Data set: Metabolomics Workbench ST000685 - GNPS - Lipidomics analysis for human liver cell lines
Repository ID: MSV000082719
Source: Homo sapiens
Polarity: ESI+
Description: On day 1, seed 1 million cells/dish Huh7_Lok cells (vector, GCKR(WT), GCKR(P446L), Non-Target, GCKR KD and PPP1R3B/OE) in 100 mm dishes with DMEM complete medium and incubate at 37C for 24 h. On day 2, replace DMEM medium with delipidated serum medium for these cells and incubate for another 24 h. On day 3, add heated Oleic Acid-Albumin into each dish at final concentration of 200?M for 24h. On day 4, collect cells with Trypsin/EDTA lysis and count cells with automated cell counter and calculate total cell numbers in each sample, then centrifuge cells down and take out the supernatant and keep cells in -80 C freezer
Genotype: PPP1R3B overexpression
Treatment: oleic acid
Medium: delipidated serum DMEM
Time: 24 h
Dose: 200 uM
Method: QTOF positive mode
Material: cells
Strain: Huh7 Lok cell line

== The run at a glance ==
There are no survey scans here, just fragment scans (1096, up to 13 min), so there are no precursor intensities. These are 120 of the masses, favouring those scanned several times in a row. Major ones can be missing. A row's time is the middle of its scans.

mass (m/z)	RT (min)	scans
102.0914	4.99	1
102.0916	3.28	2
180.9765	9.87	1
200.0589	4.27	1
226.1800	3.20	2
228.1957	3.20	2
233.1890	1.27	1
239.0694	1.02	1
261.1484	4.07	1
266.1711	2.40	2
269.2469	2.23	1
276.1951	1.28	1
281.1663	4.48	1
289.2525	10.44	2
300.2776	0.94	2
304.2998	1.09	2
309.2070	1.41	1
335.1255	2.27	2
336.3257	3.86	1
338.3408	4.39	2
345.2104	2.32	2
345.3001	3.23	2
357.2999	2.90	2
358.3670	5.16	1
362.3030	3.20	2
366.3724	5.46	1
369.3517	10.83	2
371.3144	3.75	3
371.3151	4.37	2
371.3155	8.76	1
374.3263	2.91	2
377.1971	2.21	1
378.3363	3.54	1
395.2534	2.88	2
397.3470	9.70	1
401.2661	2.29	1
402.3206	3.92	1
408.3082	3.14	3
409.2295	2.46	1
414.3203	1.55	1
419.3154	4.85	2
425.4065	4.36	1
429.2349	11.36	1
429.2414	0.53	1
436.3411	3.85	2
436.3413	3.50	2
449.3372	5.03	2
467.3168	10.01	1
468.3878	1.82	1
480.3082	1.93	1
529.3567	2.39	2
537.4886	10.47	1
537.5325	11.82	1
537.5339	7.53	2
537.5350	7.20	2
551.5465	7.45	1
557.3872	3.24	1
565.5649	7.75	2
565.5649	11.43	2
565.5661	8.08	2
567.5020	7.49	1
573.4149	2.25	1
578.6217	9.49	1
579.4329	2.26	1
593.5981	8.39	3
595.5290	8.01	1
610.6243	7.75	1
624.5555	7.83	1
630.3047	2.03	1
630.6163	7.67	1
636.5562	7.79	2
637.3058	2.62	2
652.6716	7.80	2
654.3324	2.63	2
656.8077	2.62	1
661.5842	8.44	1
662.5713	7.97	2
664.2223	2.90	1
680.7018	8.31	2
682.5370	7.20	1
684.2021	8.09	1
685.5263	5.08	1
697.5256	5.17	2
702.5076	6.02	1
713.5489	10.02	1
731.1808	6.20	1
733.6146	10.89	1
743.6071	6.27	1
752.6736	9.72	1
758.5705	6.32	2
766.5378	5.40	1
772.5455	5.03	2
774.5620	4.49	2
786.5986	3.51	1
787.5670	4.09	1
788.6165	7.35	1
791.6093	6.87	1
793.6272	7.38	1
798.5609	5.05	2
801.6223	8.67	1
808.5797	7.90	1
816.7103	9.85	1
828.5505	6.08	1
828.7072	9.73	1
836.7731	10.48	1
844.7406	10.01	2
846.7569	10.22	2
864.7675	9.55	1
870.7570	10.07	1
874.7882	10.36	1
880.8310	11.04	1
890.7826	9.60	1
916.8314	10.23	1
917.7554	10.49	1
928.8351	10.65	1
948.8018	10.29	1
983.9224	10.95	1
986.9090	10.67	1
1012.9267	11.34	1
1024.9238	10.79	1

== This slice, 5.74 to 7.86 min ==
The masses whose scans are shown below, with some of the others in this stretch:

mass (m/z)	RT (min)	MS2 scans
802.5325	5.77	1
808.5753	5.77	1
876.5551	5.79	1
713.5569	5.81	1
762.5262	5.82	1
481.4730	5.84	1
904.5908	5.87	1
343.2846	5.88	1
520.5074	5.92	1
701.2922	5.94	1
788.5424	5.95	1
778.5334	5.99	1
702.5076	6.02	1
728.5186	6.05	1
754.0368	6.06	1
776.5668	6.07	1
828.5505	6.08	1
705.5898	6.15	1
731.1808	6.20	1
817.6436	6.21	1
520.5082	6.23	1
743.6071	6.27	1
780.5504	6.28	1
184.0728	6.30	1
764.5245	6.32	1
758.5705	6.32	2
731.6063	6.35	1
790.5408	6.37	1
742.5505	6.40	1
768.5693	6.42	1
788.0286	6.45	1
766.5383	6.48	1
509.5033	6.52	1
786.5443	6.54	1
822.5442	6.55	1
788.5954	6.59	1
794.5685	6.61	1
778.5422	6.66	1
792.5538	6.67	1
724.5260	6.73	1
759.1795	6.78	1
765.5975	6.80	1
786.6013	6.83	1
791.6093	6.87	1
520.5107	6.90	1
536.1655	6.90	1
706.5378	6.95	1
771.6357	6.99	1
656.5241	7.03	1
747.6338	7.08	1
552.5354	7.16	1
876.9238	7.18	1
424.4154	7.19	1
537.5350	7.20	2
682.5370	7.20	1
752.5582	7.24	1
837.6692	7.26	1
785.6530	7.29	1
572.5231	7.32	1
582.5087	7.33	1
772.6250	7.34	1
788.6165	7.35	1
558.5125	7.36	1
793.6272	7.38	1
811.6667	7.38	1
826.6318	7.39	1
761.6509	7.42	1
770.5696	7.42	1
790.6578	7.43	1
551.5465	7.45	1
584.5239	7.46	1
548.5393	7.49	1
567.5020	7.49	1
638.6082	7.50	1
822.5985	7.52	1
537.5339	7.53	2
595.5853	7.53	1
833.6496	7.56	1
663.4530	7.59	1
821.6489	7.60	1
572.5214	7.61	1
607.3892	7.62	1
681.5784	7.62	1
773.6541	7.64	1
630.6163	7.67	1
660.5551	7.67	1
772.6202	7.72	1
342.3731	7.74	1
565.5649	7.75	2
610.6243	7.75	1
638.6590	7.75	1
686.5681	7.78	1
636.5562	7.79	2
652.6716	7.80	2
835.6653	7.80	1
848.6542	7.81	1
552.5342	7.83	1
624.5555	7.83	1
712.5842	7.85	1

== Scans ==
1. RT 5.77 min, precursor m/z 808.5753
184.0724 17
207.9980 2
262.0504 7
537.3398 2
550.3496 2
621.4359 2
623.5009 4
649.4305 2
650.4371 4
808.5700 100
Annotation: Ion formula probably C42H83NO11P+.
Annotated peaks: 808.5700 = C42H83NO11P+ precursor | 650.4371 = C33H65NO9P+ | 550.3496 = C27H53NO8P+ | 184.0724 = C5H15NO4P+
Chance of each structure for C42H82NO11P [M+H]+: 0.31 CCCCCCCCCCCCCCCC(=O)OCC(COP(=O)([O-])OCC[N+](C)(C)C)OC(=O)CCCCCCCC1OOC(CCCCCCCC)O1 | 0.03 CCCCCCCCCCCCCCCC(=O)OCC(COP(=O)(O)OCCN(C)CC)OC(=O)CCCCCCCC1OOC(CCCCCCCC)O1 | 0.66 something else

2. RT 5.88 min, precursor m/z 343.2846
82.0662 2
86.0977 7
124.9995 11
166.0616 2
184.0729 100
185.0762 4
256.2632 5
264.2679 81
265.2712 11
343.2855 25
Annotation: Candidate ion formulas, none certain: C21H35N4+, score 0.24.

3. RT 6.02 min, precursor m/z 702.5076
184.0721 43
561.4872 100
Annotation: Ion formula probably C38H73NO8P+. Likely class: Glycerophospholipids.
Annotated peaks: 561.4872 = C36H65O4+ | 184.0721 = C5H15NO4P+

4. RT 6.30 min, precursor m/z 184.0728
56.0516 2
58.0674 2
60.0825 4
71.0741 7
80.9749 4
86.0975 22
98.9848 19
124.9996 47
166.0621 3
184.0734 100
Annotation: Ion formula probably C5H15NO4P+. A better scan would help confirm this.
Annotated peaks: 184.0734 = C5H15NO4P+ precursor | 166.0621 = C5H13NO3P+ (loss of H2O) | 124.9996 = C2H6O4P+ (loss of C3H9N) | 98.9848 = H4O4P+ (loss of C5H11N)

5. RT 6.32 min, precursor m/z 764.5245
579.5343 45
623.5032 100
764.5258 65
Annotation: The ion is C43H75NO8P+. A better scan would help confirm this.
Annotated peaks: 764.5258 = C43H75NO8P+ precursor | 623.5032 = C41H67O4+ | 579.5343 = C37H71O4+

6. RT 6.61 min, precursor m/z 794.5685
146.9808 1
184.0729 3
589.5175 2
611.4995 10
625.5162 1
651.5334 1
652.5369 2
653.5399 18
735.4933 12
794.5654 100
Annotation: Ion formula probably C43H82NNaO8P+.
Annotated peaks: 794.5654 = C43H82NNaO8P+ precursor | 735.4933 = C40H73NaO8P+ (loss of C3H9N) | 146.9808 = C2H5NaO4P+

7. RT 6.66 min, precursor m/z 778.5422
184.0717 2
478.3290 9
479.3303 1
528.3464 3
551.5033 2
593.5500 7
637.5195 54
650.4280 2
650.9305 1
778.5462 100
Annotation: [M+H]+ of PE 39:6, C44H76NO8P (rule-based lipid annotation). Sum composition; the individual chains are not resolved.
Annotated peaks: 637.5195 = C42H69O4+ | 593.5500 = C38H73O4+ | 528.3464 = C28H51NO6P+ | 478.3290 = C24H49NO6P+

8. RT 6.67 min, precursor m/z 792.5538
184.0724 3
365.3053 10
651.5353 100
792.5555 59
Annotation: [M+H]+ of PE 40:6, C45H78NO8P (rule-based lipid annotation).
Annotated peaks: 792.5555 = C45H79NO8P+ precursor | 651.5353 = C43H71O4+ | 365.3053 = C23H41O3+

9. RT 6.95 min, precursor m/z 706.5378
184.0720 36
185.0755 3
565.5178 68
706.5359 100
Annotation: The ion is C38H77NO8P+.
Annotated peaks: 706.5359 = C38H77NO8P+ precursor | 565.5178 = C36H69O4+ | 184.0720 = C5H15NO4P+

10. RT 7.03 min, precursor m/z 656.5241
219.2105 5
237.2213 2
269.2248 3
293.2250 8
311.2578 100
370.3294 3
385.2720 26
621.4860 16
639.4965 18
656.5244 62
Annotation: diacylglycerol; DG 16:1_22:6; C41H66O5; [M+NH4]+.
Annotated peaks: 656.5244 = C41H70NO5+ precursor | 639.4965 = C41H67O5+ (loss of NH3) | 621.4860 = C41H65O4+ (loss of H2O + NH3) | 385.2720 = C25H37O3+ | 311.2578 = C19H35O3+ | 293.2250 = C22H29+ | 219.2105 = C16H27+

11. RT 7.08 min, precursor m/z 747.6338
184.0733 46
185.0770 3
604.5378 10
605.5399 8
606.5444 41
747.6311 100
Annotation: sphingomyelin; SM 37:0;O2; C42H87N2O6P; [M+H]+.
Annotated peaks: 747.6311 = C42H88N2O6P+ precursor | 184.0733 = C5H15NO4P+

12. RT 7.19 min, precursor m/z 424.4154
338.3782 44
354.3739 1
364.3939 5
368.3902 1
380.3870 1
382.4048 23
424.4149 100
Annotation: Ion formula probably C27H54NO2+.
Annotated peaks: 424.4149 = C27H54NO2+ precursor | 382.4048 = C25H52NO+ (loss of C2H2O) | 364.3939 = C25H50N+ (loss of C2H4O2) | 338.3782 = C23H48N+ (loss of C4H6O2)

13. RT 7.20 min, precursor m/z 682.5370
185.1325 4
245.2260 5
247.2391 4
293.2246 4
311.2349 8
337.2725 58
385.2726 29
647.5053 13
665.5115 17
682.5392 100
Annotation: diacylglycerol; DG 18:2_22:6; C43H68O5; [M+NH4]+.
Annotated peaks: 682.5392 = C43H72NO5+ precursor | 665.5115 = C43H69O5+ (loss of NH3) | 647.5053 = C43H67O4+ (loss of H2O + NH3) | 385.2726 = C25H37O3+ | 337.2725 = C21H37O3+ | 311.2349 = C22H31O+ | 293.2246 = C22H29+ | 245.2260 = C18H29+ | 185.1325 = C14H17+

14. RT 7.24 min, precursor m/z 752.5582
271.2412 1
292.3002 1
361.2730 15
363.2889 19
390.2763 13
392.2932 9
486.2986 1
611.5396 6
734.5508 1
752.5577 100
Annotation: Likely formula C43H78NO7P ([M+H]+, ion C43H79NO7P+).
Annotated peaks: 752.5577 = C43H79NO7P+ precursor | 734.5508 = C43H77NO6P+ (loss of H2O) | 611.5396 = C41H71O3+ | 486.2986 = C25H45NO6P+ | 363.2889 = C23H39O3+ | 361.2730 = C23H37O3+ | 292.3002 = C20H38N+ | 271.2412 = C20H31+

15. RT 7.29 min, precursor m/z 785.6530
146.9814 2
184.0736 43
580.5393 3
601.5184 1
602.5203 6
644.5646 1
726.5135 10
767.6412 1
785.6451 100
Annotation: [M+H]+ of SM 40:2;O2, C45H89N2O6P.
Annotated peaks: 785.6451 = C45H90N2O6P+ precursor | 184.0736 = C5H15NO4P+

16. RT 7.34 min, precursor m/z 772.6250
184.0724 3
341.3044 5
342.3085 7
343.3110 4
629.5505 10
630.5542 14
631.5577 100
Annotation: Likely formula C44H86NO7P ([M+H]+, ion C44H87NO7P+). A better scan would help confirm this.
Annotated peaks: 630.5542 = C37H77NO4P+ | 629.5505 = C41H73O4+ | 341.3044 = C21H41O3+

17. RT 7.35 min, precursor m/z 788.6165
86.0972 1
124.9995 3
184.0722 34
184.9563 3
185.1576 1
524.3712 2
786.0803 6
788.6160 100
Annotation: phosphatidylcholine; PC 36:1; C44H86NO8P; [M+H]+.
Annotated peaks: 788.6160 = C44H87NO8P+ precursor | 524.3712 = C26H55NO7P+ | 184.0722 = C5H15NO4P+ | 124.9995 = C2H6O4P+

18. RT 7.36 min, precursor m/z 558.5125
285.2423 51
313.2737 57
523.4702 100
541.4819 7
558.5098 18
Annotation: [M+NH4]+ of DG 14:0_16:0, C33H64O5 (rule-based lipid annotation).
Annotated peaks: 558.5098 = C33H68NO5+ precursor | 541.4819 = C33H65O5+ (loss of NH3) | 523.4702 = C33H63O4+ (loss of H2O + NH3) | 313.2737 = C19H37O3+ | 285.2423 = C17H33O3+

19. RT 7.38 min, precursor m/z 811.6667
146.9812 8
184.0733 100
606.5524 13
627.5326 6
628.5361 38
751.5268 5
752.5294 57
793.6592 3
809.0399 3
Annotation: [M+H]+ of SM 42:3;O2, C47H91N2O6P.
Annotated peaks: 184.0733 = C5H15NO4P+

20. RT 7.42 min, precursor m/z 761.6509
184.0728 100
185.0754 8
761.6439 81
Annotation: Fragments are those of a sphingomyelin. Mass fits SM 38:0;O2, C43H89N2O6P, as [M+H]+.
Annotated peaks: 761.6439 = C43H90N2O6P+ precursor | 184.0728 = C5H15NO4P+

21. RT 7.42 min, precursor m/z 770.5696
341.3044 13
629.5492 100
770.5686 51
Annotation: The ion is C43H81NO8P+.
Annotated peaks: 770.5686 = C43H81NO8P+ precursor | 629.5492 = C41H73O4+ | 341.3044 = C21H41O3+

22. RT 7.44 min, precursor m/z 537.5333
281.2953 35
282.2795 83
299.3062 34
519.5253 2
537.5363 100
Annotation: Likely formula C34H68N2O2 ([M+H]+, ion C34H69N2O2+).
Annotated peaks: 537.5363 = C34H69N2O2+ precursor | 299.3062 = C18H39N2O+ | 282.2795 = C18H36NO+ | 281.2953 = C18H37N2+
Chance of each structure for C34H68N2O2 [M+H]+: 0.62 N-[2-(hexadecanoylamino)ethyl]hexadecanamide, CCCCCCCCCCCCCCCC(=O)NCCNC(=O)CCCCCCCCCCCCCCC | 0.04 2-hexyl-N-[2-(2-hexyldecanoylamino)ethyl]decanamide, CCCCCCCCC(CCCCCC)C(=O)NCCNC(=O)C(CCCCCC)CCCCCCCC | 0.34 something else

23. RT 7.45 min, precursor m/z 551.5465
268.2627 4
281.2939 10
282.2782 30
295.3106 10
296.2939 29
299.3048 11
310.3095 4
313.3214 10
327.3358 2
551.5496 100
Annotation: Tentatively N-[2-(hexadecanoylamino)ethyl]heptadecanamide, CCCCCCCCCCCCCCCCC(=O)NCCNC(=O)CCCCCCCCCCCCCCC or a related isomer (C35H70N2O2, [M+H]+).
Annotated peaks: 551.5496 = C35H71N2O2+ precursor | 327.3358 = C20H43N2O+ | 313.3214 = C19H41N2O+ | 310.3095 = C20H40NO+ | 299.3048 = C18H39N2O+ | 296.2939 = C19H38NO+ | 295.3106 = C19H39N2+ | 282.2782 = C18H36NO+ | 281.2939 = C18H37N2+ | 268.2627 = C17H34NO+

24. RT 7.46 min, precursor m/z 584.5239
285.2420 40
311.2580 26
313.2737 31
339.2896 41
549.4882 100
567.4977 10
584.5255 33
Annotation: Fragments are those of a diacylglycerol. Mass fits DG 32:1, C35H66O5, as [M+NH4]+.
Annotated peaks: 584.5255 = C35H70NO5+ precursor | 567.4977 = C35H67O5+ (loss of NH3) | 549.4882 = C35H65O4+ (loss of H2O + NH3) | 339.2896 = C21H39O3+ | 313.2737 = C19H37O3+ | 311.2580 = C19H35O3+ | 285.2420 = C17H33O3+

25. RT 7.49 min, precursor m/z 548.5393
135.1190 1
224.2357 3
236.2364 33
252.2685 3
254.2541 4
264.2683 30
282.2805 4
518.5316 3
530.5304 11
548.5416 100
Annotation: ceramide; Cer 36:1;O2; C36H71NO3; [M+H-H2O]+.
Annotated peaks: 548.5416 = C36H70NO2+ precursor | 530.5304 = C36H68NO+ (loss of H2O) | 518.5316 = C35H68NO+ (loss of CH2O) | 282.2805 = C18H36NO+ | 264.2683 = C18H34N+ | 252.2685 = C17H34N+ | 236.2364 = C16H30N+ | 224.2357 = C15H30N+

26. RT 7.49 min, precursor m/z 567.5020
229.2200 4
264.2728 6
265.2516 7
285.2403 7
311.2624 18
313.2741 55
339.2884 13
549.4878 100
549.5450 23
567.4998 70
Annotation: Likely formula C35H66O5 ([M+H]+, ion C35H67O5+). Likely class: Glycerolipids.
Annotated peaks: 567.4998 = C35H67O5+ precursor | 549.4878 = C35H65O4+ (loss of H2O) | 339.2884 = C21H39O3+ | 313.2741 = C19H37O3+ | 285.2403 = C17H33O3+ | 265.2516 = C18H33O+

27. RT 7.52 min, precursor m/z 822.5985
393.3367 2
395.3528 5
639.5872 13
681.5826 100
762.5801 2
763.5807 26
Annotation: Lipid: PE 42:5 (C47H84NO8P, [M+H]+).
Annotated peaks: 763.5807 = C45H82NO6P+• | 681.5826 = C45H77O4+ | 395.3528 = C25H47O3+

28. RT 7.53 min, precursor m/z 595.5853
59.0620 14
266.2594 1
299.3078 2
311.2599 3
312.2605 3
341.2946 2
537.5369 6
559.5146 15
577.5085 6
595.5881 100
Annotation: Likely inorganic or metal-containing ion.

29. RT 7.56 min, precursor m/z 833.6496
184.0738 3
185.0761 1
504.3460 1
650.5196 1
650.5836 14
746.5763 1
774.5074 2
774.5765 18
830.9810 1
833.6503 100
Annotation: [M+Na]+ of SM 42:3;O2, C47H91N2O6P.
Annotated peaks: 833.6503 = C47H91N2NaO6P+ precursor | 774.5765 = C44H82NNaO6P+ (loss of C3H9N) | 504.3460 = C26H51NO6P+

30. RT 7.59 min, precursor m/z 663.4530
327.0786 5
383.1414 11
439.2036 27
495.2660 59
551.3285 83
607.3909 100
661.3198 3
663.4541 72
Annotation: [M+H]+ of Tris(2,4-di-tert-butylphenyl)phosphate (C42H63O4P); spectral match. CC(C)(C)c1ccc(OP(=O)(Oc2ccc(C(C)(C)C)cc2C(C)(C)C)Oc2ccc(C(C)(C)C)cc2C(C)(C)C)c(C(C)(C)C)c1.
Annotated peaks: 663.4541 = C42H64O4P+ precursor | 607.3909 = C38H56O4P+ (loss of C4H8) | 551.3285 = C34H48O4P+ | 495.2660 = C30H40O4P+ | 439.2036 = C26H32O4P+ | 383.1414 = C22H24O4P+

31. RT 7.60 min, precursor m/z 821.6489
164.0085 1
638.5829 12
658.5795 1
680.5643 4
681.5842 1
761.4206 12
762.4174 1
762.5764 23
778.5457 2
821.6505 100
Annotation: Likely formula C46H91N2O6P ([M+Na]+, ion C46H91N2NaO6P+). Likely class: Sphingolipids.
Annotated peaks: 821.6505 = C46H91N2NaO6P+ precursor | 762.5764 = C43H82NNaO6P+ (loss of C3H9N)

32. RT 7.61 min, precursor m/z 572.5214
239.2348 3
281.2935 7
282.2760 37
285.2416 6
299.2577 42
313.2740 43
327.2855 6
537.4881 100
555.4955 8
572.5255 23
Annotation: Ion formula probably C34H70NO5+.
Annotated peaks: 572.5255 = C34H70NO5+ precursor | 555.4955 = C34H67O5+ (loss of NH3) | 537.4881 = C34H65O4+ (loss of H2O + NH3) | 313.2740 = C19H37O3+ | 299.2577 = C18H35O3+ | 285.2416 = C17H33O3+

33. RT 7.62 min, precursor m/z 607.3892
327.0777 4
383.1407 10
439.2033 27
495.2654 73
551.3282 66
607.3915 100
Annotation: Likely formula C38H55O4P ([M+H]+, ion C38H56O4P+).
Annotated peaks: 607.3915 = C38H56O4P+ precursor | 551.3282 = C34H48O4P+ (loss of C4H8) | 495.2654 = C30H40O4P+ | 439.2033 = C26H32O4P+ | 383.1407 = C22H24O4P+
Chance of each structure for C38H55O4P [M+H]+: 0.16 CC(C)(C)c1ccc(OP(=O)(Oc2ccc(C(C)(C)C)cc2C(C)(C)C)Oc2ccc(C(C)(C)C)cc2C(C)(C)C)cc1 (in silico) | 0.04 (2-tert-butylphenyl) bis(2,4-ditert-butylphenyl) phosphate, CC(C)(C)c1ccc(OP(=O)(Oc2ccccc2C(C)(C)C)Oc2ccc(C(C)(C)C)cc2C(C)(C)C)c(C(C)(C)C)c1 | 0.80 something else

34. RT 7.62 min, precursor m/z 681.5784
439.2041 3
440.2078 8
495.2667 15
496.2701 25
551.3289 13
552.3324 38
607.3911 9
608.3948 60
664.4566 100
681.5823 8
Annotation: Ion formula probably C40H77N2O6+. This spectrum alone may not be enough to confirm it. Some main peaks are unassigned, so the spectrum may be mixed.

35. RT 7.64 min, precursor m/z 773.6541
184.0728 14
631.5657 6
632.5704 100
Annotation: [M+H]+ of SM 39:1;O2, C44H89N2O6P.
Annotated peaks: 632.5704 = C37H79NO4P+ | 184.0728 = C5H15NO4P+

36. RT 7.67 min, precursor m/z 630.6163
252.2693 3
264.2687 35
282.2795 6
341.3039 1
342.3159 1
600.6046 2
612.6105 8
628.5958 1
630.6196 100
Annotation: [M+H-H2O]+ of Cer 18:1;O2/24:1, C42H81NO3 (rule-based lipid annotation).
Annotated peaks: 630.6196 = C42H80NO2+ precursor | 612.6105 = C42H78NO+ (loss of H2O) | 600.6046 = C41H78NO+ (loss of CH2O) | 282.2795 = C18H36NO+ | 264.2687 = C18H34N+ | 252.2693 = C17H34N+

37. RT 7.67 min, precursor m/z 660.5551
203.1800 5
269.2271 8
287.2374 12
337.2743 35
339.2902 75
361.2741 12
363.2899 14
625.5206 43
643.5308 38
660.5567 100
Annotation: DG 38:5, C41H70O5, [M+NH4]+; diacylglycerol by its class-specific fragments.
Annotated peaks: 660.5567 = C41H74NO5+ precursor | 643.5308 = C41H71O5+ (loss of NH3) | 625.5206 = C41H69O4+ (loss of H2O + NH3) | 363.2899 = C23H39O3+ | 361.2741 = C23H37O3+ | 339.2902 = C21H39O3+ | 337.2743 = C21H37O3+ | 287.2374 = C20H31O+ | 269.2271 = C20H29+ | 203.1800 = C15H23+

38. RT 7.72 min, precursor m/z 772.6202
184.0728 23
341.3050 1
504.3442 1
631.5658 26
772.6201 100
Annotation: Probably PC O-36:2, C44H86NO7P, as [M+H]+.
Annotated peaks: 772.6201 = C44H87NO7P+ precursor | 631.5658 = C41H75O4+ | 184.0728 = C5H15NO4P+

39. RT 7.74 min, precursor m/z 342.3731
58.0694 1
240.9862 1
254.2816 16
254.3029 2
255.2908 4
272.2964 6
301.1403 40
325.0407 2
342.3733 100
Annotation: Ion formula probably C22H48NO+. This spectrum alone may not be enough to confirm it.

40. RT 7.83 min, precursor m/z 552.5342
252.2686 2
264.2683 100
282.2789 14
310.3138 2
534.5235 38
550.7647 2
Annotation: Lipid: Cer 18:1;O2/17:0 (C35H69NO3, [M+H]+).
Annotated peaks: 534.5235 = C35H68NO2+ (loss of H2O) | 282.2789 = C18H36NO+ | 264.2683 = C18H34N+

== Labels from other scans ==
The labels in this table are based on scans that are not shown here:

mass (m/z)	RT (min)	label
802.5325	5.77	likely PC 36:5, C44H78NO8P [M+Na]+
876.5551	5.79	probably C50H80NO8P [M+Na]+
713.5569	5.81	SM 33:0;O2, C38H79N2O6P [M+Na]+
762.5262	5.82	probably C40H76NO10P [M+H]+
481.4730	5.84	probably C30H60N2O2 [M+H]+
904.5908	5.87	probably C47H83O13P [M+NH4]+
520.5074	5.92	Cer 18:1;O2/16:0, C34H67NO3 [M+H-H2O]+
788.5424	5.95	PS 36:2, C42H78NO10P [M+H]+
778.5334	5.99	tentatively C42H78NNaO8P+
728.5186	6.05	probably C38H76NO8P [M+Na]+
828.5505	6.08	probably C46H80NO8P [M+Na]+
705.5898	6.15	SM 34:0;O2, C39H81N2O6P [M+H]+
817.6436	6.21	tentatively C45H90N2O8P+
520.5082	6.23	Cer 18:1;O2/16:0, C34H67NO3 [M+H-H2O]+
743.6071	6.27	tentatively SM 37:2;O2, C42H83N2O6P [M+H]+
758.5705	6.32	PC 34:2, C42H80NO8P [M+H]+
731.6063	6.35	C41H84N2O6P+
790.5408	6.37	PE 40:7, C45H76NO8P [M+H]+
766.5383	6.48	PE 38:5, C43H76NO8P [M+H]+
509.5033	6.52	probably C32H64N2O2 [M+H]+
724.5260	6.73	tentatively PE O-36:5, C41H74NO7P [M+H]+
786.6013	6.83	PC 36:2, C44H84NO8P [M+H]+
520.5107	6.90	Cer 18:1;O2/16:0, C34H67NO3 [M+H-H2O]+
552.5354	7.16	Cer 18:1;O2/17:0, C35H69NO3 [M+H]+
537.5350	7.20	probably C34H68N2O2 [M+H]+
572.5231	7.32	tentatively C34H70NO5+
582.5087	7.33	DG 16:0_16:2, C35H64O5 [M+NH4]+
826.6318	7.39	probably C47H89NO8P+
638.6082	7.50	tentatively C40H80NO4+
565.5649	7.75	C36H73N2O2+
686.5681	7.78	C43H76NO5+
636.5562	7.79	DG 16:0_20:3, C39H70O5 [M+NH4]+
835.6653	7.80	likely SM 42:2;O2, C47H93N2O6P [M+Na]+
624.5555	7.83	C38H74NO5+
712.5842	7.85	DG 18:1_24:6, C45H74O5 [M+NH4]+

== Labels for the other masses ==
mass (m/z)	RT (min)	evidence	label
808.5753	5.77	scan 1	tentatively C42H83NO11P+
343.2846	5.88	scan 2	unassigned
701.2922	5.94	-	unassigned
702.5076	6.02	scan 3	tentatively C38H73NO8P+
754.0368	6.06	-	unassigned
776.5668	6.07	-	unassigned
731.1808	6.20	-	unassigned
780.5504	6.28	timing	probably [M+Na]+ of the molecule that gives 758.5705 (PC 34:2)
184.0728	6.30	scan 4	tentatively C5H15NO4P+
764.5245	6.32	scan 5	probably C43H75NO8P+
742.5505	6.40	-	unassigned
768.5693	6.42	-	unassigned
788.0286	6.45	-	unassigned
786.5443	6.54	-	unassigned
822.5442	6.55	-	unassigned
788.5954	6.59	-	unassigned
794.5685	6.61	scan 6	tentatively C43H82NNaO8P+
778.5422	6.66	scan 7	PE 39:6, C44H76NO8P [M+H]+
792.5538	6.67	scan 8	PE 40:6, C45H78NO8P [M+H]+
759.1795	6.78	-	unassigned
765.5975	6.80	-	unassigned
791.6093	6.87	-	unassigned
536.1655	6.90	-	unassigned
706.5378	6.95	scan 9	C38H77NO8P+
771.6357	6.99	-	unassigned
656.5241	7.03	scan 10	DG 16:1_22:6, C41H66O5 [M+NH4]+
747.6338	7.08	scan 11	SM 37:0;O2, C42H87N2O6P [M+H]+
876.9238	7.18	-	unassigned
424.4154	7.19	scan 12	tentatively C27H54NO2+
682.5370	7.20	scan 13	DG 18:2_22:6, C43H68O5 [M+NH4]+
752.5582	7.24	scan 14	probably C43H78NO7P [M+H]+
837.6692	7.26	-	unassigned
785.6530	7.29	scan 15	SM 40:2;O2, C45H89N2O6P [M+H]+
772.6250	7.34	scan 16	probably C44H86NO7P [M+H]+
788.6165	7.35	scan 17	PC 36:1, C44H86NO8P [M+H]+
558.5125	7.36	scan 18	DG 14:0_16:0, C33H64O5 [M+NH4]+
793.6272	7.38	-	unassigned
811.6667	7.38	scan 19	SM 42:3;O2, C47H91N2O6P [M+H]+
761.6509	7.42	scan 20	SM 38:0;O2, C43H89N2O6P [M+H]+
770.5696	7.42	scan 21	C43H81NO8P+
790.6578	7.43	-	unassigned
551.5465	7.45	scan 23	tentatively N-[2-(hexadecanoylamino)ethyl]heptadecanamide or an isomer, C35H70N2O2 [M+H]+, usually a lab contaminant
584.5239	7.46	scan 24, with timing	probably [M+NH4]+ of the molecule that gives 567.5020 (C35H66O5)
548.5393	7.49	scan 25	Cer 36:1;O2, C36H71NO3 [M+H-H2O]+
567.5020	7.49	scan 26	probably C35H66O5 [M+H]+
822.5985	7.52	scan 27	PE 42:5, C47H84NO8P [M+H]+
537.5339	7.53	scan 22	probably C34H68N2O2 [M+H]+
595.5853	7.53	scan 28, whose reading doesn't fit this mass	unassigned
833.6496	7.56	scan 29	SM 42:3;O2, C47H91N2O6P [M+Na]+
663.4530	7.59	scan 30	putatively Tris(2,4-di-tert-butylphenyl)phosphate, C42H63O4P [M+H]+, usually a lab contaminant
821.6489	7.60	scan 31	probably C46H91N2O6P [M+Na]+
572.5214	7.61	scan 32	tentatively C34H70NO5+
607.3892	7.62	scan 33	probably C38H55O4P [M+H]+
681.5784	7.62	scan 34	tentatively C40H77N2O6+ (the spectrum may be mixed)
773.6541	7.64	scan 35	SM 39:1;O2, C44H89N2O6P [M+H]+
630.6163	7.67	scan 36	Cer 18:1;O2/24:1, C42H81NO3 [M+H-H2O]+
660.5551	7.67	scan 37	DG 38:5, C41H70O5 [M+NH4]+
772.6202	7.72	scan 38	likely PC O-36:2, C44H86NO7P [M+H]+
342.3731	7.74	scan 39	tentatively C22H48NO+
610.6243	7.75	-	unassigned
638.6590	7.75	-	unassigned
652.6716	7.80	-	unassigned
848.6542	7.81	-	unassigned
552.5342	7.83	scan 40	Cer 18:1;O2/17:0, C35H69NO3 [M+H]+

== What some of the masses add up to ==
- At 6.32 min, 2 masses probably come from one molecule, PC 34:2 (C42H80NO8P): 758.5705 [M+H]+ and 780.5504 [M+Na]+.
- At 7.49 min, 2 masses probably come from one molecule, C35H66O5: 567.5020 [M+H]+ and 584.5239 [M+NH4]+.